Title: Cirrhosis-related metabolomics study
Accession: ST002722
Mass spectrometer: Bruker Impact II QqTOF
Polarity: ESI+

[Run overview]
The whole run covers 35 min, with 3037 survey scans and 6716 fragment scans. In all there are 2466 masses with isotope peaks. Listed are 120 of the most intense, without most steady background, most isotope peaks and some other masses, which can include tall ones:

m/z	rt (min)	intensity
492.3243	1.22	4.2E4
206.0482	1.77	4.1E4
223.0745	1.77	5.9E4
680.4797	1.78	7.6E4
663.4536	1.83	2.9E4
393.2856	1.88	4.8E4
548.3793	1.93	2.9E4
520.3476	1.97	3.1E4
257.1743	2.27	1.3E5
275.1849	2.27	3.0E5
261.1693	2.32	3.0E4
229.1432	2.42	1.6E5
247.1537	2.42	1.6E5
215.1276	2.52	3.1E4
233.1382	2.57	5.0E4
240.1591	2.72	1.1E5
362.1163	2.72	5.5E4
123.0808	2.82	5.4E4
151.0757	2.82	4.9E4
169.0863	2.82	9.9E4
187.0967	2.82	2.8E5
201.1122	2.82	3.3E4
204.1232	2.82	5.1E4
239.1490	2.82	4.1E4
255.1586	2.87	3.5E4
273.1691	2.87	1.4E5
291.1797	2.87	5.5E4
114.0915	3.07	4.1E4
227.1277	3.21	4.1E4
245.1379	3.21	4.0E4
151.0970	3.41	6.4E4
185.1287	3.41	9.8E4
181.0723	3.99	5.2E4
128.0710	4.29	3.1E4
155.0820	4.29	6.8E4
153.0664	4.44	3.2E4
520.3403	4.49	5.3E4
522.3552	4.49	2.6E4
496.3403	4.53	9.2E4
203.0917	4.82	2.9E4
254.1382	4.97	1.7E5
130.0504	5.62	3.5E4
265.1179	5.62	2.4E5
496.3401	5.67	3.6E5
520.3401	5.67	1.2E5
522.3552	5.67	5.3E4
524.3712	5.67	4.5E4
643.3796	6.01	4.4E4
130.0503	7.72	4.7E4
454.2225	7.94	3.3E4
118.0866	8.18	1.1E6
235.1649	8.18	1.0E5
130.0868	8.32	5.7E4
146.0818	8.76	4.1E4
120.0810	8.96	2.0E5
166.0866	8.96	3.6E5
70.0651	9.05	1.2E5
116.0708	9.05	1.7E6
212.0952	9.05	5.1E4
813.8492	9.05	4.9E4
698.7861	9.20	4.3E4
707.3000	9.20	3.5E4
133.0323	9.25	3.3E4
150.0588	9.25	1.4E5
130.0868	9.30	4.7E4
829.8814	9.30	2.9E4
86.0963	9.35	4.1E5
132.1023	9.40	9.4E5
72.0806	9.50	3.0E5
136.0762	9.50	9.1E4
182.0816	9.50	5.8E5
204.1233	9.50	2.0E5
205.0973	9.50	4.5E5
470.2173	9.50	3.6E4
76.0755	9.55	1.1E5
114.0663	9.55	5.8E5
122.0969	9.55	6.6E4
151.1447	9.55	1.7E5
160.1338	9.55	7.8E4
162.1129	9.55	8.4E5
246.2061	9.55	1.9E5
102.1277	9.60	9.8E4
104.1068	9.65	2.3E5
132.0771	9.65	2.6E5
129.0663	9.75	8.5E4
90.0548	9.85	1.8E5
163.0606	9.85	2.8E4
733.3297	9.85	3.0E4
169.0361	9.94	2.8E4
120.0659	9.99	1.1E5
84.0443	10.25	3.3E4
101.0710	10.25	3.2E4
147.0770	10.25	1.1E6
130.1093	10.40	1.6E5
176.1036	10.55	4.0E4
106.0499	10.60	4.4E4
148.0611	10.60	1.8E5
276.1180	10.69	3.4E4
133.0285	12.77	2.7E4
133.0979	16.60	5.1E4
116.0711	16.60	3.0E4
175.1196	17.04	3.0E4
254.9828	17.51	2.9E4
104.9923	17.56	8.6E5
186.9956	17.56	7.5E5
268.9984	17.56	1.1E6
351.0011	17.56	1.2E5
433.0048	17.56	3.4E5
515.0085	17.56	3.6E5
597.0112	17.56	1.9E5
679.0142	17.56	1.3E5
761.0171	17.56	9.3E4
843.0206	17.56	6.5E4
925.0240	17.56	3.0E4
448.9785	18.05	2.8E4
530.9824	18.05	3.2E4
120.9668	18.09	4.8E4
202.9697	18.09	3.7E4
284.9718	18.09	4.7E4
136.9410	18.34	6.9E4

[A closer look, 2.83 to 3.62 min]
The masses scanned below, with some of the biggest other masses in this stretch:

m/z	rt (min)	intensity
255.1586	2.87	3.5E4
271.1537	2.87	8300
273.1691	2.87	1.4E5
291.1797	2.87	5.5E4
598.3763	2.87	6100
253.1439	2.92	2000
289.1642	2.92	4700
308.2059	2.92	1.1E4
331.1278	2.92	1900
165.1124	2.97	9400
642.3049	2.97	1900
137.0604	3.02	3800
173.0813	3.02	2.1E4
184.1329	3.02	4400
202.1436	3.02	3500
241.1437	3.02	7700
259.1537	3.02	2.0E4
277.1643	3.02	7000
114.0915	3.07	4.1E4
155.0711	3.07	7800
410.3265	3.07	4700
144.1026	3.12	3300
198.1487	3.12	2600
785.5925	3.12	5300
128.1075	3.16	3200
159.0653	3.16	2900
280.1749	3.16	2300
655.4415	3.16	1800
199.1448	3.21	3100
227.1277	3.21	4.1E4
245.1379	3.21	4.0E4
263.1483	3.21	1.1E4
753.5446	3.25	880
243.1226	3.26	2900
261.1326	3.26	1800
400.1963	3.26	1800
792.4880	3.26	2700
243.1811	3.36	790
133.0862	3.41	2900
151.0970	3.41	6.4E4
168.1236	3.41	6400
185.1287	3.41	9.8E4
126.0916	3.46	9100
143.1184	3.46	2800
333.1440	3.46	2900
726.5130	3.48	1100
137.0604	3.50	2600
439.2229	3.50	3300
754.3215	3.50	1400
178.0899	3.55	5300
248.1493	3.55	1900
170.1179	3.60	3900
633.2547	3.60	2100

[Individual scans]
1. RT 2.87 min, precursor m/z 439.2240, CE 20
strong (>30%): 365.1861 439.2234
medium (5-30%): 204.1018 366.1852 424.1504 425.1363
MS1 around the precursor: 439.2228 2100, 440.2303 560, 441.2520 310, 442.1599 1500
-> Likely formula C25H30N2O5 ([M+H]+, ion C25H31N2O5+). Class: Carboxylic acids and derivatives.
Ranked candidates for C25H30N2O5 [M+H]+:
  CCOC(=O)C(CCc1ccccc1)NC1CCc2ccccc2N(CC(=O)OC)C1=O (in silico): 0.19
  CCOC(=O)C(CCc1ccccc1)NC1CCCc2ccccc2N(CC(=O)O)C1=O: 0.04
  something else: 0.77
Peak assignments:
  m/z 204.1018 C12H14NO2+
  m/z 365.1861 C22H25N2O3+ (loss of C3H6O2)
  m/z 439.2234 precursor

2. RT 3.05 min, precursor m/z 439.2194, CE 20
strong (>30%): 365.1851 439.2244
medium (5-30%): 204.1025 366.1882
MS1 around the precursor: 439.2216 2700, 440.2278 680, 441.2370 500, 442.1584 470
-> Likely formula C25H30N2O5 ([M+H]+, ion C25H31N2O5+). Class: Carboxylic acids and derivatives.
Ranked candidates for C25H30N2O5 [M+H]+:
  CCOC(=O)C(CCc1ccccc1)NC1CCc2ccccc2N(CC(=O)OC)C1=O (in silico): 0.19
  CCOC(=O)C(CCc1ccccc1)NC1CCCc2ccccc2N(CC(=O)O)C1=O: 0.04
  something else: 0.77
Peak assignments:
  m/z 204.1025 C12H14NO2+
  m/z 365.1851 C22H25N2O3+ (loss of C3H6O2)
  m/z 439.2244 precursor

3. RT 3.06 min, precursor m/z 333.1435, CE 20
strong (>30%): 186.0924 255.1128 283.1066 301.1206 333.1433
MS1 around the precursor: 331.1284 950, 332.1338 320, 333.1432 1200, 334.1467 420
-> Likely formula C17H20N2O5 ([M+H]+, ion C17H21N2O5+).
Ranked candidates for C17H20N2O5 [M+H]+:
  COC(=O)C1=C(Nc2ccc3c(c2)CC(C)O3)C(=O)N(CCO)C1: 0.11
  COC(=O)C1=C(Nc2ccc3c(c2)CC(O)C3)C(=O)N(CCO)C1: 0.05
  something else: 0.84
Peak assignments:
  m/z 186.0924 C12H12NO+
  m/z 255.1128 C15H15N2O2+ (loss of C2H6O3)
  m/z 283.1066 C16H15N2O3+
  m/z 301.1206 C16H17N2O4+ (loss of CH4O)
  m/z 333.1433 precursor

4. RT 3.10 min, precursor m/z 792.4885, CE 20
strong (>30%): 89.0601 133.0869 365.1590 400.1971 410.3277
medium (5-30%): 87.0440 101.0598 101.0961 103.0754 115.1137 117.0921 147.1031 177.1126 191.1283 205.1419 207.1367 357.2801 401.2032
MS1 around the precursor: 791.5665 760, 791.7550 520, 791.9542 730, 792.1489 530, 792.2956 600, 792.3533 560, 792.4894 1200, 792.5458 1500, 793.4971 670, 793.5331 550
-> Small ions: 115.1137 C7H15O+, 89.0601 C4H9O2+, 87.0440 C4H7O2+. Often a marker: 89.0601 (polyethylene glycol unit); isomers are possible. No confident formula. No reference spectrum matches. The spectrum may be mixed.

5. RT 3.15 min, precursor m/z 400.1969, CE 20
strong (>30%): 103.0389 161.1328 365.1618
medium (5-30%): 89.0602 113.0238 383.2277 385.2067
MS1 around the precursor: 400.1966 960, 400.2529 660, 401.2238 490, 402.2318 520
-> Tentatively CC(C)Cc1ccc(C(C)C(=O)OC2OC(C(=O)O)C(O)C(O)C2O)cc1 or a related isomer (C19H26O8, [M+NH4]+).
Peak assignments:
  m/z 89.0602 C4H9O2+
  m/z 103.0389 C4H7O3+
  m/z 113.0238 C5H5O3+
  m/z 161.1328 C12H17+
  m/z 365.1618 C19H25O7+ (loss of H2O + NH3)

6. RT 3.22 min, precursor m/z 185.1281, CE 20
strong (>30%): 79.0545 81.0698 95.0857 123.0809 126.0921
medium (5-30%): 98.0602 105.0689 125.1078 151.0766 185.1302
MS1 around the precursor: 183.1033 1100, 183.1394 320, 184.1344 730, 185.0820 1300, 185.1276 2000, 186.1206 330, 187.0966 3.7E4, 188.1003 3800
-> Likely formula C9H16N2O2 ([M+H]+, ion C9H17N2O2+).
Ranked candidates for C9H16N2O2 [M+H]+:
  N-[3-(2-oxopyrrolidin-1-yl)propyl]acetamide, CC(=O)NCCCN1CCCC1=O: 0.48
  something else: 0.52
Peak assignments:
  m/z 79.0545 C6H7+
  m/z 81.0698 C6H9+
  m/z 95.0857 C7H11+ (loss of C2H6N2O2)
  m/z 98.0602 C5H8NO+ (loss of C4H9NO)
  m/z 105.0689 C8H9+
  m/z 123.0809 C8H11O+ (loss of CH6N2O)
  m/z 125.1078 C7H13N2+ (loss of C2H4O2)
  m/z 126.0921 C7H12NO+ (loss of C2H5NO)
  m/z 185.1302 precursor

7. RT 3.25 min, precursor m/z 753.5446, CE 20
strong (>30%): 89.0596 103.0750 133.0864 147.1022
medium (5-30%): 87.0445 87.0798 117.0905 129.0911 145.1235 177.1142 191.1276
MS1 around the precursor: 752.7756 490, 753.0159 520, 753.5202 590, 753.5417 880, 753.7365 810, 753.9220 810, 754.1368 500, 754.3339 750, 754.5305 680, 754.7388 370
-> Small ions: 89.0596 C4H9O2+, 87.0445 C4H7O2+. Often a marker: 89.0596 (polyethylene glycol unit); isomers are possible. No confident formula. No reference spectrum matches. The spectrum may be mixed.

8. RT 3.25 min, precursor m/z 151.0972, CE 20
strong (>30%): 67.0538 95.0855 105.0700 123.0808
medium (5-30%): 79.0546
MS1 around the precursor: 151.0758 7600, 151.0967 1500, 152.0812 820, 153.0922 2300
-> Composition C6H15O4+; not identified further. This scan alone may not settle the call. Much of the strong signal is not assigned to this ion. The spectrum may be mixed.

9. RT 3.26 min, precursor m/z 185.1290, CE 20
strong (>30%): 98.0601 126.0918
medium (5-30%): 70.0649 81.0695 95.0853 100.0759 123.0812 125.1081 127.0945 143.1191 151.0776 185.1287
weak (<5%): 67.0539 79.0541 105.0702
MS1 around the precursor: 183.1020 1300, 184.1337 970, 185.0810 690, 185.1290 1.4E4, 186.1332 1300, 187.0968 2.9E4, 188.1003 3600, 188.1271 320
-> [M+H]+ of C9H16N2O2, probably N-[3-(2-oxopyrrolidin-1-yl)propyl]acetamide, CC(=O)NCCCN1CCCC1=O. Class: Pyrrolidines.
Ranked candidates for C9H16N2O2 [M+H]+:
  N-[3-(2-oxopyrrolidin-1-yl)propyl]acetamide, CC(=O)NCCCN1CCCC1=O: 0.75
  something else: 0.25
Peak assignments:
  m/z 67.0539 C5H7+
  m/z 70.0649 C4H8N+ pyrrolinium (proline/pyrrolidine immonium)
  m/z 79.0541 C6H7+
  m/z 81.0695 C6H9+
  m/z 95.0853 C7H11+ (loss of C2H6N2O2)
  m/z 98.0601 C5H8NO+ (loss of C4H9NO)
  m/z 100.0759 C5H10NO+ (loss of C4H7NO)
  m/z 105.0702 C8H9+
  m/z 123.0812 C8H11O+ (loss of CH6N2O)
  m/z 125.1081 C7H13N2+ (loss of C2H4O2)
  m/z 126.0918 C7H12NO+ (piece *CCCN1CCCC1=O)
  m/z 143.1191 C7H15N2O+ (loss of C2H2O)
  m/z 185.1287 precursor

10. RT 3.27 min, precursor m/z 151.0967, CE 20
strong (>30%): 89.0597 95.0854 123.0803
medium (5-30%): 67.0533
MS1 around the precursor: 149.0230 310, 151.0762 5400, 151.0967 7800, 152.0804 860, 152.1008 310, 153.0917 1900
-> Composition C6H15O4+; not identified further. This scan alone may not settle the call. Much of the strong signal is not assigned to this ion.

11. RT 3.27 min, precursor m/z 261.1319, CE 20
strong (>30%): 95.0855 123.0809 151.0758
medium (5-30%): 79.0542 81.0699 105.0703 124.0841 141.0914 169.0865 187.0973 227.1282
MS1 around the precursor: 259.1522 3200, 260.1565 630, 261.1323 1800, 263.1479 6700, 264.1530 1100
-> Composition C12H21O6+; not identified further.
Peak assignments:
  m/z 79.0542 C6H7+
  m/z 81.0699 C6H9+
  m/z 95.0855 C7H11+
  m/z 105.0703 C8H9+
  m/z 123.0809 C8H11O+
  m/z 141.0914 C8H13O2+
  m/z 151.0758 C9H11O2+
  m/z 169.0865 C9H13O3+ (loss of C3H8O3)
  m/z 187.0973 C9H15O4+ (loss of C3H6O2)

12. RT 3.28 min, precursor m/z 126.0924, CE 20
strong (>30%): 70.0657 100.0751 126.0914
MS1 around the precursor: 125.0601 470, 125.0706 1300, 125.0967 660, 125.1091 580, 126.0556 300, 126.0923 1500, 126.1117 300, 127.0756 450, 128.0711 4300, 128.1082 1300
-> Appears at about the same time as scan 9, whose fragments include this mass, so it may be a piece broken off in the ion source. Going by this scan only: Likely formula C7H11NO ([M+H]+, ion C7H12NO+). This scan alone may not settle the call.
Peak assignments:
  m/z 70.0657 C4H8N+ (loss of C3H4O)
  m/z 100.0751 C5H10NO+ (loss of C2H2)
  m/z 126.0914 precursor

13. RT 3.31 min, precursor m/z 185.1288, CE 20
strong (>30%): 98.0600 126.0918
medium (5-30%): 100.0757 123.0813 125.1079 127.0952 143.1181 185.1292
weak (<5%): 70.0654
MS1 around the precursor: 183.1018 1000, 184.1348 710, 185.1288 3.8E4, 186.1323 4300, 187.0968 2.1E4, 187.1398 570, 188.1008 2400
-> [M+H]+ of C9H16N2O2, probably N-[3-(2-oxopyrrolidin-1-yl)propyl]acetamide, CC(=O)NCCCN1CCCC1=O. Class: Pyrrolidines.
Ranked candidates for C9H16N2O2 [M+H]+:
  N-[3-(2-oxopyrrolidin-1-yl)propyl]acetamide, CC(=O)NCCCN1CCCC1=O: 0.77
  something else: 0.23
Peak assignments:
  m/z 70.0654 C4H8N+ pyrrolinium (proline/pyrrolidine immonium)
  m/z 98.0600 C5H8NO+ (loss of C4H9NO)
  m/z 100.0757 C5H10NO+ (loss of C4H7NO)
  m/z 123.0813 C8H11O+ (loss of CH6N2O)
  m/z 125.1079 C7H13N2+ (loss of C2H4O2)
  m/z 126.0918 C7H12NO+ (piece *CCCN1CCCC1=O)
  m/z 143.1181 C7H15N2O+ (loss of C2H2O)
  m/z 185.1292 precursor

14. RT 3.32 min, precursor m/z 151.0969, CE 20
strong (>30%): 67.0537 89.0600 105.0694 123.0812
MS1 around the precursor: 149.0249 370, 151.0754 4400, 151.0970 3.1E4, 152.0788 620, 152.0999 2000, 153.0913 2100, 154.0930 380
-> Likely formula C6H14O4 ([M+H]+, ion C6H15O4+).
Ranked candidates for C6H14O4 [M+H]+:
  Triethylene glycol, OCCOCCOCCO: 0.39
  something else: 0.61
Peak assignments:
  m/z 67.0537 C5H7+
  m/z 89.0600 C4H9O2+ (loss of C2H6O2)

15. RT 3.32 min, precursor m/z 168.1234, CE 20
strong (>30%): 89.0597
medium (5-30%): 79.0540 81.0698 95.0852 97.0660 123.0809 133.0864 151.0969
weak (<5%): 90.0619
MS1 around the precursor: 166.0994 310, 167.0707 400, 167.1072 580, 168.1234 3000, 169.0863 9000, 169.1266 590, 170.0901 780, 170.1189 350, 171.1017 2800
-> Comes out with scan 14, and the two masses fit one molecule, C6H14O4, as [M+H]+ there and [M+NH4]+ here. Going by this scan only: Neutral losses: NH3 to 151.0969. No confident formula. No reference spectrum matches.

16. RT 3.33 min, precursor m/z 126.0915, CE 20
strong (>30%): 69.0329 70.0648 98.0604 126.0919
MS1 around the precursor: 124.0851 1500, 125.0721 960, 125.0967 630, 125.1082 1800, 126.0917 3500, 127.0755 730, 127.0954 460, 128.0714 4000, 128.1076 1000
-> Appears at about the same time as scan 9, which has this ion among its fragments, so it may be a piece broken off in the ion source. From this scan alone: Composition C7H12NO+; not identified further. May be an in-source fragment.
Peak assignments:
  m/z 69.0329 C4H5O+ (loss of C3H7N)
  m/z 70.0648 C4H8N+ (loss of C3H4O)
  m/z 98.0604 C5H8NO+ (loss of C2H4)
  m/z 126.0919 precursor

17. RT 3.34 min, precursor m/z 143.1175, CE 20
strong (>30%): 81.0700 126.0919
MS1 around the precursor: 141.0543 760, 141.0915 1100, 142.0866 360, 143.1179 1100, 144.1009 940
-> Appears at about the same time as scan 9, whose fragments include this mass, so it may be a piece formed before the scan. From this scan alone: Likely formula C7H14N2O ([M+H]+, ion C7H15N2O+). This scan alone may not settle the call.
Peak assignments:
  m/z 81.0700 C6H9+ (loss of CH6N2O)
  m/z 126.0919 C7H12NO+ (loss of NH3)

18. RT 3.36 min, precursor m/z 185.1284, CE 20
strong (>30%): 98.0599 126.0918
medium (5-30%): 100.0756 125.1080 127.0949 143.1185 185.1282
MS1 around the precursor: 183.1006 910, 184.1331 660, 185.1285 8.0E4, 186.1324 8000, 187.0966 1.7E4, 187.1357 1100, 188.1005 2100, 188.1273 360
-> [M+H]+ of C9H16N2O2, probably N-[3-(2-oxopyrrolidin-1-yl)propyl]acetamide, CC(=O)NCCCN1CCCC1=O. Class: Pyrrolidines.
Ranked candidates for C9H16N2O2 [M+H]+:
  N-[3-(2-oxopyrrolidin-1-yl)propyl]acetamide, CC(=O)NCCCN1CCCC1=O: 0.78
  something else: 0.22
Peak assignments:
  m/z 98.0599 C5H8NO+ (loss of C4H9NO)
  m/z 100.0756 C5H10NO+ (loss of C4H7NO)
  m/z 125.1080 C7H13N2+ (loss of C2H4O2)
  m/z 126.0918 C7H12NO+ (piece *CCCN1CCCC1=O)
  m/z 143.1185 C7H15N2O+ (loss of C2H2O)
  m/z 185.1282 precursor

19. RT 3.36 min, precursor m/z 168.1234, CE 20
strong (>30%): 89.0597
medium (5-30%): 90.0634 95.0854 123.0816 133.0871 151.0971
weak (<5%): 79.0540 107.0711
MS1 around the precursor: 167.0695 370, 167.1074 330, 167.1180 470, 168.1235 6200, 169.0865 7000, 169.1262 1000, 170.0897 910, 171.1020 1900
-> Comes out with scan 14, and the two masses fit one molecule, C6H14O4, as [M+H]+ there and [M+NH4]+ here. [M+NH4]+ of C6H14O4, probably Triethylene glycol, OCCOCCOCCO. Class: Organooxygen compounds.
Ranked candidates for C6H14O4 [M+NH4]+:
  Triethylene glycol, OCCOCCOCCO: 0.80
  something else: 0.20
Peak assignments:
  m/z 79.0540 C6H7+
  m/z 89.0597 C4H9O2+ (piece *CCOCCO)
  m/z 107.0711 C4H11O3+ (piece *OCCOCCO)
  m/z 133.0871 C6H13O3+ (loss of H2O + NH3)
  m/z 151.0971 C6H15O4+ (loss of NH3)

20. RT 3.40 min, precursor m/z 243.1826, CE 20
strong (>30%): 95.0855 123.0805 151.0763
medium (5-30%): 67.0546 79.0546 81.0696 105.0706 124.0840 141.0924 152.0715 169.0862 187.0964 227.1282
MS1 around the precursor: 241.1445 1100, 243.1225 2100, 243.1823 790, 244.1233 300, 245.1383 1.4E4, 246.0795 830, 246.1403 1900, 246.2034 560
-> Tentative formulas, best first: C11H23N4O2+, score 0.32. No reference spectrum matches. The spectrum may be mixed.

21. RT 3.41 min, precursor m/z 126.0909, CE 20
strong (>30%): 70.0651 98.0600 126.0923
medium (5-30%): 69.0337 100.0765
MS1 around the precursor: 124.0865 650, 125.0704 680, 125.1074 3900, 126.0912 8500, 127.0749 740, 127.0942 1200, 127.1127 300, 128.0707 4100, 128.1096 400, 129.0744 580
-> Comes out with scan 9, whose fragments include this mass, so it may be a piece broken off in the ion source. Without that clue: Composition C7H12NO+; not identified further. May be an in-source fragment.
Peak assignments:
  m/z 69.0337 C4H5O+ (loss of C3H7N)
  m/z 70.0651 C4H8N+ (loss of C3H4O)
  m/z 98.0600 C5H8NO+ (loss of C2H4)
  m/z 100.0765 C5H10NO+ (loss of C2H2)
  m/z 126.0923 precursor

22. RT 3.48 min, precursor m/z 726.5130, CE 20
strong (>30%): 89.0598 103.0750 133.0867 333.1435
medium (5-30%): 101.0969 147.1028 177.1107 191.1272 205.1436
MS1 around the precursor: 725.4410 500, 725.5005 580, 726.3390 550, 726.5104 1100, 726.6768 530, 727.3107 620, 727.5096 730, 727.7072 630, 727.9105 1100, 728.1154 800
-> Small ions: 89.0598 C4H9O2+. Often a marker: 89.0598 (polyethylene glycol unit); isomers are possible. Tentative formulas, best first: C40H72NO10+, score 0.25. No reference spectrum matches. The spectrum may be mixed.

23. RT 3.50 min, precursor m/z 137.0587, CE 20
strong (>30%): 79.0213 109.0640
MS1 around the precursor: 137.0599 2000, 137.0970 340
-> Ion formula probably C8H9O2+. May be an in-source fragment. Much of the strong signal is not assigned to this ion.

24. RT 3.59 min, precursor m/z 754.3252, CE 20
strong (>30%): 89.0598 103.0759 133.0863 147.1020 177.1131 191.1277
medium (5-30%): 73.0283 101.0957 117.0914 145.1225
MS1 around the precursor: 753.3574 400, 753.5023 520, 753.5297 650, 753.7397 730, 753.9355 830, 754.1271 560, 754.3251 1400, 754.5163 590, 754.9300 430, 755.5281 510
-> Small ions: 89.0598 C4H9O2+, 73.0283 C3H5O2+. Often a marker: 89.0598 (polyethylene glycol unit); isomers are possible. Tentative formulas, best first: C36H52NO16+, score 0.12. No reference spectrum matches. The spectrum may be mixed.

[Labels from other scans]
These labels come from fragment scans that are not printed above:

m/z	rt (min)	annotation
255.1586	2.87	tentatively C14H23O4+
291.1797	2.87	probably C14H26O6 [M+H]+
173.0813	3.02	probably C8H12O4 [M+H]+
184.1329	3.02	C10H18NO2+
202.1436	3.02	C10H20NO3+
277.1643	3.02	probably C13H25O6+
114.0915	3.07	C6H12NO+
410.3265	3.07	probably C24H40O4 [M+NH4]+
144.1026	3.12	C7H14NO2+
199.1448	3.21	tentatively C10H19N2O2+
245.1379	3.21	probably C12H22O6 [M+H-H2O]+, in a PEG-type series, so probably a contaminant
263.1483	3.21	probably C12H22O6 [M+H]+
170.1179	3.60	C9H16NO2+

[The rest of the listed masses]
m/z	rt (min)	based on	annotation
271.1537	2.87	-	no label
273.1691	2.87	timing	probably [M+H-H2O]+ of the molecule that gives 291.1797 (C14H26O6)
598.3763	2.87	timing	probably [2M+NH4]+ of the molecule that gives 291.1797 (C14H26O6)
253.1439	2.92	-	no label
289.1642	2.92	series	probably an ethoxylated polymer, in a series 44.026 Da apart in neutral mass
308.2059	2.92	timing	probably [M+NH4]+ of the molecule that gives 291.1797 (C14H26O6)
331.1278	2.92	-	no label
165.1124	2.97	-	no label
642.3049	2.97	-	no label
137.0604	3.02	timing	probably [M+H-2H2O]+ of the molecule that gives 173.0813 (C8H12O4)
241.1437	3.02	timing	probably [M+H-2H2O]+ of the molecule that gives 277.1643 (C13H24O6)
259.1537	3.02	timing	probably [M+H-H2O]+ of the molecule that gives 277.1643 (C13H24O6)
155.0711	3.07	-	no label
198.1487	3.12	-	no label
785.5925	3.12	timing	probably [2M+H]+ of the molecule that gives 410.3265 (C24H40O4)
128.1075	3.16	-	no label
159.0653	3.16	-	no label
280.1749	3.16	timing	probably [M+NH4]+ of the molecule that gives 263.1483 (C12H22O6)
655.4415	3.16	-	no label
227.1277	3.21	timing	probably [M+H-2H2O]+ of the molecule that gives 263.1483 (C12H22O6)
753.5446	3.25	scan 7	no label
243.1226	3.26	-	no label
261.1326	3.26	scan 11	C12H21O6+
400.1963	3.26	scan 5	tentatively CC(C)Cc1ccc(C(C)C(=O)OC2OC(C(=O)O)C(O)C(O)C2O)cc1 or an isomer, C19H26O8 [M+NH4]+
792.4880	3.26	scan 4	no label
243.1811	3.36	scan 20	no label
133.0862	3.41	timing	probably [M+H-H2O]+ of the molecule that gives 168.1236 (likely Triethylene glycol), usually a lab contaminant
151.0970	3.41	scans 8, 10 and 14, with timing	probably [M+H]+ of the molecule that gives 168.1236 (likely Triethylene glycol), usually a lab contaminant
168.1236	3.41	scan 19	likely Triethylene glycol, C6H14O4 [M+NH4]+, usually a lab contaminant
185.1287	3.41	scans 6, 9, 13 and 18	likely N-[3-(2-oxopyrrolidin-1-yl)propyl]acetamide, C9H16N2O2 [M+H]+
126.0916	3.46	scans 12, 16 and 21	probably C7H11NO [M+H]+
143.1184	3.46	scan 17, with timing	probably [M+NH4]+ of the molecule that gives 126.0916 (C7H11NO)
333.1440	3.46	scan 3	probably C17H20N2O5 [M+H]+
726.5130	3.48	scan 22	no label
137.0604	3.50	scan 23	tentatively C8H9O2+ (the spectrum may be mixed)
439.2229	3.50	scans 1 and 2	probably C25H30N2O5 [M+H]+
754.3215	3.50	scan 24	no label
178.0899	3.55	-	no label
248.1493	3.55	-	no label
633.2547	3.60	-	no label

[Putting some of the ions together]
- At 2.87 min, 4 masses probably come from one molecule, C14H26O6: 291.1797 [M+H]+, 308.2059 [M+NH4]+, 273.1691 [M+H-H2O]+ and 598.3763 [2M+NH4]+.
- At 3.02 min, 2 masses probably come from one molecule, C8H12O4: 173.0813 [M+H]+ and 137.0604 [M+H-2H2O]+.
- At 3.02 min, 3 masses probably come from one molecule, C13H24O6: 277.1643 [M+H]+, 259.1537 [M+H-H2O]+ and 241.1437 [M+H-2H2O]+.
- At 3.07 min, 2 masses probably come from one molecule, C24H40O4: 410.3265 [M+NH4]+ and 785.5925 [2M+H]+.
- At 3.21 min, 3 masses probably come from one molecule, C12H22O6: 263.1483 [M+H]+, 280.1749 [M+NH4]+ and 227.1277 [M+H-2H2O]+.
- At 3.41 min, 3 masses probably come from one molecule, likely Triethylene glycol (C6H14O4), usually a lab contaminant: 168.1236 [M+NH4]+, 151.0970 [M+H]+ and 133.0862 [M+H-H2O]+.
- At 3.46 min, 2 masses probably come from one molecule, C7H11NO: 126.0916 [M+H]+ and 143.1184 [M+NH4]+.